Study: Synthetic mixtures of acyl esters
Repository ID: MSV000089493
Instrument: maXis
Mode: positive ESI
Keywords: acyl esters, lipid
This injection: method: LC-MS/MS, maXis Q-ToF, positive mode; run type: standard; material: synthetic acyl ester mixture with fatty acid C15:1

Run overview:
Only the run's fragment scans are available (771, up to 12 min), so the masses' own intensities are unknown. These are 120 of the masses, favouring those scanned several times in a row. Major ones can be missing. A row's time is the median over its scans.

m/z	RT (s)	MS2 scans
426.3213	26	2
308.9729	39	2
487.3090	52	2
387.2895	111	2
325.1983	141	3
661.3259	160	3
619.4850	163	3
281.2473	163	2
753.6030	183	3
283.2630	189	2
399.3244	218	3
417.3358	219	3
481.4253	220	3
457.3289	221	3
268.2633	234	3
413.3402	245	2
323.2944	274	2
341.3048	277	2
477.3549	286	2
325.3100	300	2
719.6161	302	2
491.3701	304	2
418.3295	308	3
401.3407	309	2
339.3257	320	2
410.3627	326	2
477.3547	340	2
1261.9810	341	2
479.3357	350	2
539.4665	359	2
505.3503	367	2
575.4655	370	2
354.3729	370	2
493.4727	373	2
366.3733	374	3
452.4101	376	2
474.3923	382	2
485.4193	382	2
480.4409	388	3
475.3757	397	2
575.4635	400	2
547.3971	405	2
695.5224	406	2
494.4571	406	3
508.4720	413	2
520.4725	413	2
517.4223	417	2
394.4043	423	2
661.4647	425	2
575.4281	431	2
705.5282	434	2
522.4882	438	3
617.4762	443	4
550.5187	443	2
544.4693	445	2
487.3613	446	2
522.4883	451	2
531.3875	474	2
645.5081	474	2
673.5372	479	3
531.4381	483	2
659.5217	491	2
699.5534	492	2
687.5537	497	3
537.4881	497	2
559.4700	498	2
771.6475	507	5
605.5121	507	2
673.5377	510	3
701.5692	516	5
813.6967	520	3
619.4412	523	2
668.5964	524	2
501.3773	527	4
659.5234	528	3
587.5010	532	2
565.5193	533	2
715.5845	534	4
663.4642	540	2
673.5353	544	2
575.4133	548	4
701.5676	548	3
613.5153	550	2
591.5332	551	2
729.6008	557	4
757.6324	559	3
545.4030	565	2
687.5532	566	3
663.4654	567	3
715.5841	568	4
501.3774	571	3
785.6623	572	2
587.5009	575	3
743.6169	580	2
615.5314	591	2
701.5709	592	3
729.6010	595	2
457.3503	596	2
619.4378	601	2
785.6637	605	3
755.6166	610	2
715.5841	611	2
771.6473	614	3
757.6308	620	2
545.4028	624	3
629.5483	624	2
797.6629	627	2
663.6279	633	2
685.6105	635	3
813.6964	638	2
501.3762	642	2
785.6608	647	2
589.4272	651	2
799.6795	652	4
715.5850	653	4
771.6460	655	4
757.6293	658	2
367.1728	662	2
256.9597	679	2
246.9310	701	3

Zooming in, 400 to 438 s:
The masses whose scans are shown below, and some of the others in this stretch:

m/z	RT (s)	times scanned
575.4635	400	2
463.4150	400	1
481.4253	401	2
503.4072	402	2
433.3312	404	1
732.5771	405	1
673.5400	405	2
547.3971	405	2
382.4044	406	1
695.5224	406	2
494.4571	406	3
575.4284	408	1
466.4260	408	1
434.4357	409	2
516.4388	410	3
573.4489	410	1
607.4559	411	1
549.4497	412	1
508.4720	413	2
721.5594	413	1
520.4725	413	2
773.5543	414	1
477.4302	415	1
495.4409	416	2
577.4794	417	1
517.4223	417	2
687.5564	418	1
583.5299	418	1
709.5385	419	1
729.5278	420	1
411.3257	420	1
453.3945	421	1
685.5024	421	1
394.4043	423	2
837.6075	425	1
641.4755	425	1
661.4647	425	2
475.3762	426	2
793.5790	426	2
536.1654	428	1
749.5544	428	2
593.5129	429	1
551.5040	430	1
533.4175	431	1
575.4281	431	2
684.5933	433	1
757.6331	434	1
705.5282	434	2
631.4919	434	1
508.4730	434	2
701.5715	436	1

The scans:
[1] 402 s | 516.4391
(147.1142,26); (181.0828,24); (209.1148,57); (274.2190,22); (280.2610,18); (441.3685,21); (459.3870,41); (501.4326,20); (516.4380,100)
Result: Tentative composition C31H59NNaO3+. This ion alone may not settle the call.
Annotated peaks: 516.4380 C31H59NNaO3+ (precursor); 441.3685 C28H50NaO2+ (loss of C3H9NO); 209.1148 C10H18NaO3+; 181.0828 C8H14NaO3+

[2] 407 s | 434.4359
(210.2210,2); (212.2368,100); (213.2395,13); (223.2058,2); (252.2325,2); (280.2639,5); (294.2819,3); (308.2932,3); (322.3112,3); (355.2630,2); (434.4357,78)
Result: Ion C29H56NO+, likely [M+H]+ of C29H55NO; structure open.
Structure candidates for C29H55NO [M+H]+, most likely first: CCCCC=CCCCCCCCCNC(=O)CCCCCCCCC=CCCCC (in silico), p=0.12; something else, p=0.88
Annotated peaks: 434.4357 C29H56NO+ (precursor); 212.2368 C14H30N+

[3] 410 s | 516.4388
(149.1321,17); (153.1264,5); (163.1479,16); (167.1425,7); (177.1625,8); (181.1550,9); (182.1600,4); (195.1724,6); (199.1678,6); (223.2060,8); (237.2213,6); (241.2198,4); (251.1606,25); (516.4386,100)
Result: Ion C31H59NNaO3+, likely [M+Na]+ of C31H59NO3; structure open. This ion alone may not settle the call.
Annotated peaks: 516.4386 C31H59NNaO3+ (precursor); 251.1606 C13H24NaO3+; 237.2213 C16H29O+; 199.1678 C12H23O2+; 181.1550 C10H22NaO+; 177.1625 C13H21+; 167.1425 C11H19O+; 163.1479 C12H19+; 153.1264 C10H17O+; 149.1321 C11H17+

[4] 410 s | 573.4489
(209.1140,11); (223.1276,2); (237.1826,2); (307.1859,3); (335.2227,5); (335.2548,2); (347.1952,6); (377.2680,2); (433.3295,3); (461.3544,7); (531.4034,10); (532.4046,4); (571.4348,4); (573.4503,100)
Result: Tentative composition C36H61O5+. This scan alone may not settle the call.

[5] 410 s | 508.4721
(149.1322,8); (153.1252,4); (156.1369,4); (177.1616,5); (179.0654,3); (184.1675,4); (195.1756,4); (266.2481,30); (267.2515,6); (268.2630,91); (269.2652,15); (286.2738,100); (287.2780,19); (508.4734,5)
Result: Tentative composition C32H62NO3+. This scan alone may not settle the call.
Annotated peaks: 508.4734 C32H62NO3+ (precursor); 286.2738 C17H36NO2+; 268.2630 C17H34NO+; 149.1322 C11H17+

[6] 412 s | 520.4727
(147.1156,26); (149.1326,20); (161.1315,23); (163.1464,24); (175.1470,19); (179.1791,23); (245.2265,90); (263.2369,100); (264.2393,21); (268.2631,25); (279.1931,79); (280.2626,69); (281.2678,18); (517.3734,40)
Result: Small ions: 161.1315 C12H17+. No formula scored well. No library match.

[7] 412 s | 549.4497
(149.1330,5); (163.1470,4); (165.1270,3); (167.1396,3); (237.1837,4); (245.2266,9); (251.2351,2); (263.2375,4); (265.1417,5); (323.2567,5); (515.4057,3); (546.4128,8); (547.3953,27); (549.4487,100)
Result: Small ions: 165.1270 C11H17O+, 163.1470 C12H19+. No formula scored well. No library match.

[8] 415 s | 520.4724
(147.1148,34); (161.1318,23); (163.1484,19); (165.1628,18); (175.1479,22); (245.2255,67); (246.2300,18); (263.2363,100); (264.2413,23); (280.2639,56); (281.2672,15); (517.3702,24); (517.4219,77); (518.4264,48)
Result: Small ions: 165.1628 C12H21+, 161.1318 C12H17+. No formula scored well. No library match.

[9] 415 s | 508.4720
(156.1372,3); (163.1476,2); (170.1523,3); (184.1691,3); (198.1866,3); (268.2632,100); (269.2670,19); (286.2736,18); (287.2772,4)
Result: Tentative composition C32H62NO3+. This scan alone may not settle the call.
Annotated peaks: 286.2736 C17H36NO2+; 268.2632 C17H34NO+

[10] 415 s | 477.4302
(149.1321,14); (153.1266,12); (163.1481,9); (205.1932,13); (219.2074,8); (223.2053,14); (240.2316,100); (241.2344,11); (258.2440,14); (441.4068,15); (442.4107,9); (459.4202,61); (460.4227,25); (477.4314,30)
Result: Tentative composition C31H57O3+.

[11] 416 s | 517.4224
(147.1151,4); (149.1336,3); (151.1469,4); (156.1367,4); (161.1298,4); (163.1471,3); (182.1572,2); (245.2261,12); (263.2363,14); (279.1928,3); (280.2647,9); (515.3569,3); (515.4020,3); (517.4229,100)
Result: Ion C31H58NaO4+, likely [M+Na]+ of C31H58O4; structure open. This ion alone may not settle the call.
Annotated peaks: 517.4229 C31H58NaO4+ (precursor); 279.1928 C15H28NaO3+; 263.2363 C18H31O+; 245.2261 C18H29+; 163.1471 C12H19+; 151.1469 C11H19+

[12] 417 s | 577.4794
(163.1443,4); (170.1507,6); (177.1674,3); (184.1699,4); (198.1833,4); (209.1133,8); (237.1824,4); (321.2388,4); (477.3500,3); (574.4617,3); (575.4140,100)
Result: Composition C34H66NaO5+; not identified further. This ion alone may not settle the call. Much of the strong signal is not assigned to this ion.

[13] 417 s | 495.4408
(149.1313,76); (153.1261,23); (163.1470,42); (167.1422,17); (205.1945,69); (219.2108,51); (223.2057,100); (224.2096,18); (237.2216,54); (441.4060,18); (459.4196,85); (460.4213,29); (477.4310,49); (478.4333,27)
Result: Appears at about the same time as scan 11, and the two masses fit one molecule, C31H58O4, as [M+Na]+ there and [M+H]+ here. So this ion is probably C31H59O4+.
Annotated peaks: 441.4060 C31H53O+ (loss of 3 H2O); 223.2057 C15H27O+; 219.2108 C16H27+; 205.1945 C15H25+; 167.1422 C11H19O+; 163.1470 C12H19+; 153.1261 C10H17O+; 149.1313 C11H17+

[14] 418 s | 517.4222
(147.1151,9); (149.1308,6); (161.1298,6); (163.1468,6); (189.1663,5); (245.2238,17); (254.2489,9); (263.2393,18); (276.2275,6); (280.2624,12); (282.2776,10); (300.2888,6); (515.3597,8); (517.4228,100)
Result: Composition C31H58NaO4+; not identified further. This ion alone may not settle the call.

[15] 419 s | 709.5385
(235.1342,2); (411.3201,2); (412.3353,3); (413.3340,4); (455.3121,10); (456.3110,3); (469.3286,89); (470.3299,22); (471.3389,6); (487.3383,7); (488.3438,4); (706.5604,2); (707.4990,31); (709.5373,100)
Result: Ion C43H74NaO6+, likely [M+Na]+ of C43H74O6; structure open. This ion alone may not settle the call.
Annotated peaks: 709.5373 C43H74NaO6+ (precursor); 469.3286 C30H45O4+; 455.3121 C27H44NaO4+

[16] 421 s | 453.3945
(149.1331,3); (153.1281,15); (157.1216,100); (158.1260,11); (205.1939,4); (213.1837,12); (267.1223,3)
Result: Tentative composition C28H53O4+.
Annotated peaks: 213.1837 C13H25O2+; 205.1939 C15H25+; 157.1216 C9H17O2+

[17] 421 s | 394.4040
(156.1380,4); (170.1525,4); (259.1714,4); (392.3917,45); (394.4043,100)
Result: Composition C26H52NO+; not identified further. This scan alone may not settle the call.

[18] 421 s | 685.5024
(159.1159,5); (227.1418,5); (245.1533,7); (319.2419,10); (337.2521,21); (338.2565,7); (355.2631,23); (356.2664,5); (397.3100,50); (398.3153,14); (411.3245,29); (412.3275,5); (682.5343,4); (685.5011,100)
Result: Small ions: 159.1159 C12H15+. No formula scored well. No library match.

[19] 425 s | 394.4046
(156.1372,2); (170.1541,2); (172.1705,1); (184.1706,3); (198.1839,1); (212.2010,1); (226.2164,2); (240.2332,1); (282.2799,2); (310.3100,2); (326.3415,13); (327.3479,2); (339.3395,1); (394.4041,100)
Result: [M+H]+ of C26H51NO; a weak lead is N-butyldocos-13-enamide, CCCCCCCCC=CCCCCCCCCCCCC(=O)NCCCC or something close to it.
Structure candidates for C26H51NO [M+H]+, most likely first: N-butyldocos-13-enamide, CCCCCCCCC=CCCCCCCCCCCCC(=O)NCCCC, p=0.40; N-octyloctadec-9-enamide, CCCCCCCCC=CCCCCCCCC(=O)NCCCCCCCC, p=0.11; N,N-dibutyloctadec-9-enamide, CCCCCCCCC=CCCCCCCCC(=O)N(CCCC)CCCC, p=0.03; something else, p=0.46
Annotated peaks: 394.4041 C26H52NO+ (precursor); 326.3415 C21H44NO+ (loss of C5H8); 310.3100 C20H40NO+ (loss of C6H12); 226.2164 C14H28NO+; 212.2010 C13H26NO+; 198.1839 C12H24NO+; 170.1541 C10H20NO+; 156.1372 C9H18NO+

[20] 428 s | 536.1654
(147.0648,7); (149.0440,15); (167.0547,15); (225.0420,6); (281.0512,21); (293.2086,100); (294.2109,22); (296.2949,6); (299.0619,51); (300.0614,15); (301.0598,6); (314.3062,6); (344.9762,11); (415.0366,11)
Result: Small ions: 149.0440 C5H9O5+, 147.0648 C6H11O4+. No formula scored well. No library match.

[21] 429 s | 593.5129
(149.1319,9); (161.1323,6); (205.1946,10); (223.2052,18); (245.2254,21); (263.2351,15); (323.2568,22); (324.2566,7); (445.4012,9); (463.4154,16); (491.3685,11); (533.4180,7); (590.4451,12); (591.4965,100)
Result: Tentative composition C37H69O5+. This scan alone may not settle the call.

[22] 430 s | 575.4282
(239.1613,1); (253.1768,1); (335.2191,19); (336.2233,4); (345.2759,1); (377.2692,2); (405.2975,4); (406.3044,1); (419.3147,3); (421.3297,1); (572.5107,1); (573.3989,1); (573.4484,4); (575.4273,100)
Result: Tentative formulas, best first: C33H60NaO6+ 0.09. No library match.

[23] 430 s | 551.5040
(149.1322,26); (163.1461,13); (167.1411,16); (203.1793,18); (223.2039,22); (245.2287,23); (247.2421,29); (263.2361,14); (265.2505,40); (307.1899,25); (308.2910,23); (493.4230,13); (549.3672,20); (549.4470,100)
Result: Tentative composition C35H67O4+.

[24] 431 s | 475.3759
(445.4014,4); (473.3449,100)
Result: Composition C28H52NaO4+; not identified further. This ion alone may not settle the call. Much of the strong signal is not assigned to this ion.

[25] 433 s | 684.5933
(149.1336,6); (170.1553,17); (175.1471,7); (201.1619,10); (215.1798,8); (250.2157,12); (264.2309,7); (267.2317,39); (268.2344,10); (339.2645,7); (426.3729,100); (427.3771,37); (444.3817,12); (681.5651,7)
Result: Tentative composition C44H78NO4+.

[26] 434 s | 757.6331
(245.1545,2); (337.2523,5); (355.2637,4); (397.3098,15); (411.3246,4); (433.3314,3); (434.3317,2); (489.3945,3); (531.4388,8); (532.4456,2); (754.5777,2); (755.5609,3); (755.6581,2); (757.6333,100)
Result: Tentative composition C48H85O6+.
Annotated peaks: 757.6333 C48H85O6+ (precursor); 532.4456 C34H60O4+•; 531.4388 C34H59O4+; 411.3246 C28H43O2+; 397.3098 C27H41O2+; 337.2523 C24H33O+

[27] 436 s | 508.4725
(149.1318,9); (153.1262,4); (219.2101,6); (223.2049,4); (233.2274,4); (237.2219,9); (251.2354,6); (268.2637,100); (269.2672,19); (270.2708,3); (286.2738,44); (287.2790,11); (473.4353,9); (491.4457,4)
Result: Tentative composition C32H62NO3+. This scan alone may not settle the call.

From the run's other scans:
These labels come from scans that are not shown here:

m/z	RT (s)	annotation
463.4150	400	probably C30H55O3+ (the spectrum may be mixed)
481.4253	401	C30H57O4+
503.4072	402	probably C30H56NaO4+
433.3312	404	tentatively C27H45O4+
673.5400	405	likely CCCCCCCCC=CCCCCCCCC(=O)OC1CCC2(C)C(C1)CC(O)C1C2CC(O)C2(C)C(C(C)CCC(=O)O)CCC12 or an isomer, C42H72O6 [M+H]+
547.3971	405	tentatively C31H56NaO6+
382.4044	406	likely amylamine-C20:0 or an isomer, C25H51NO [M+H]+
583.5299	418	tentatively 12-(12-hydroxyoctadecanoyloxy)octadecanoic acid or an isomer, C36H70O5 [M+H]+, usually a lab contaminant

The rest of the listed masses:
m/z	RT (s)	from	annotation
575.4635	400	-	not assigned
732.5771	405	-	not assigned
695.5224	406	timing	probably [M+Na]+ of the molecule that gives 673.5400 (C42H72O6)
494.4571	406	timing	probably [M+H]+ of the molecule that gives 516.4388 (C31H59NO3)
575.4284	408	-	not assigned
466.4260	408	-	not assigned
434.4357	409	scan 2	probably C29H55NO [M+H]+
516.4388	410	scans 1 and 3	probably C31H59NO3 [M+Na]+
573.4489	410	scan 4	tentatively C36H61O5+
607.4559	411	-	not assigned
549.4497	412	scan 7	not assigned
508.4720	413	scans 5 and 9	tentatively C32H62NO3+
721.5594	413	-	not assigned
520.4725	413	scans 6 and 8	not assigned
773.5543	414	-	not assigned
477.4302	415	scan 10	tentatively C31H57O3+
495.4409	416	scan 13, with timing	probably [M+H]+ of the molecule that gives 517.4223 (C31H58O4)
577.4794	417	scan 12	probably C34H66NaO5+ (the spectrum may be mixed)
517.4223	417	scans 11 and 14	probably C31H58O4 [M+Na]+
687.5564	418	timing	probably [M+H]+ of the molecule that gives 709.5385 (C43H74O6)
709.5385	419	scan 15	probably C43H74O6 [M+Na]+
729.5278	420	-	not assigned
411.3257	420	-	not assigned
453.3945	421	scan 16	tentatively C28H53O4+
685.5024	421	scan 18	not assigned
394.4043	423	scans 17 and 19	tentatively N-butyldocos-13-enamide or an isomer, C26H51NO [M+H]+, usually a lab contaminant
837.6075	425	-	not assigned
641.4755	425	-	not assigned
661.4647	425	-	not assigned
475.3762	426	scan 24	probably C28H52NaO4+ (the spectrum may be mixed)
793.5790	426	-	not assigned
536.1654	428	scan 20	not assigned
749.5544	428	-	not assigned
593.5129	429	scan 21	tentatively C37H69O5+
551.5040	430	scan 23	tentatively C35H67O4+
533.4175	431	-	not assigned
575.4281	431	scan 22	not assigned
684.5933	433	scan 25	tentatively C44H78NO4+
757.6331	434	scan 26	tentatively C48H85O6+
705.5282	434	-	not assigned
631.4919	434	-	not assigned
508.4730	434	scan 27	tentatively C32H62NO3+
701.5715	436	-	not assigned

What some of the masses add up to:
- At 405 s, 2 masses probably come from one molecule, likely CCCCCCCCC=CCCCCCCCC(=O)OC1CCC2(C)C(C1)CC(O)C1C2CC(O)C2(C)C(C(C)CCC(=O)O)CCC12 or an isomer (C42H72O6): 673.5400 [M+H]+ and 695.5224 [M+Na]+.
- At 410 s, 2 masses probably come from one molecule, C31H59NO3: 516.4388 [M+Na]+ and 494.4571 [M+H]+.
- At 417 s, 2 masses probably come from one molecule, C31H58O4: 517.4223 [M+Na]+ and 495.4409 [M+H]+.
- At 419 s, 2 masses probably come from one molecule, C43H74O6: 709.5385 [M+Na]+ and 687.5564 [M+H]+.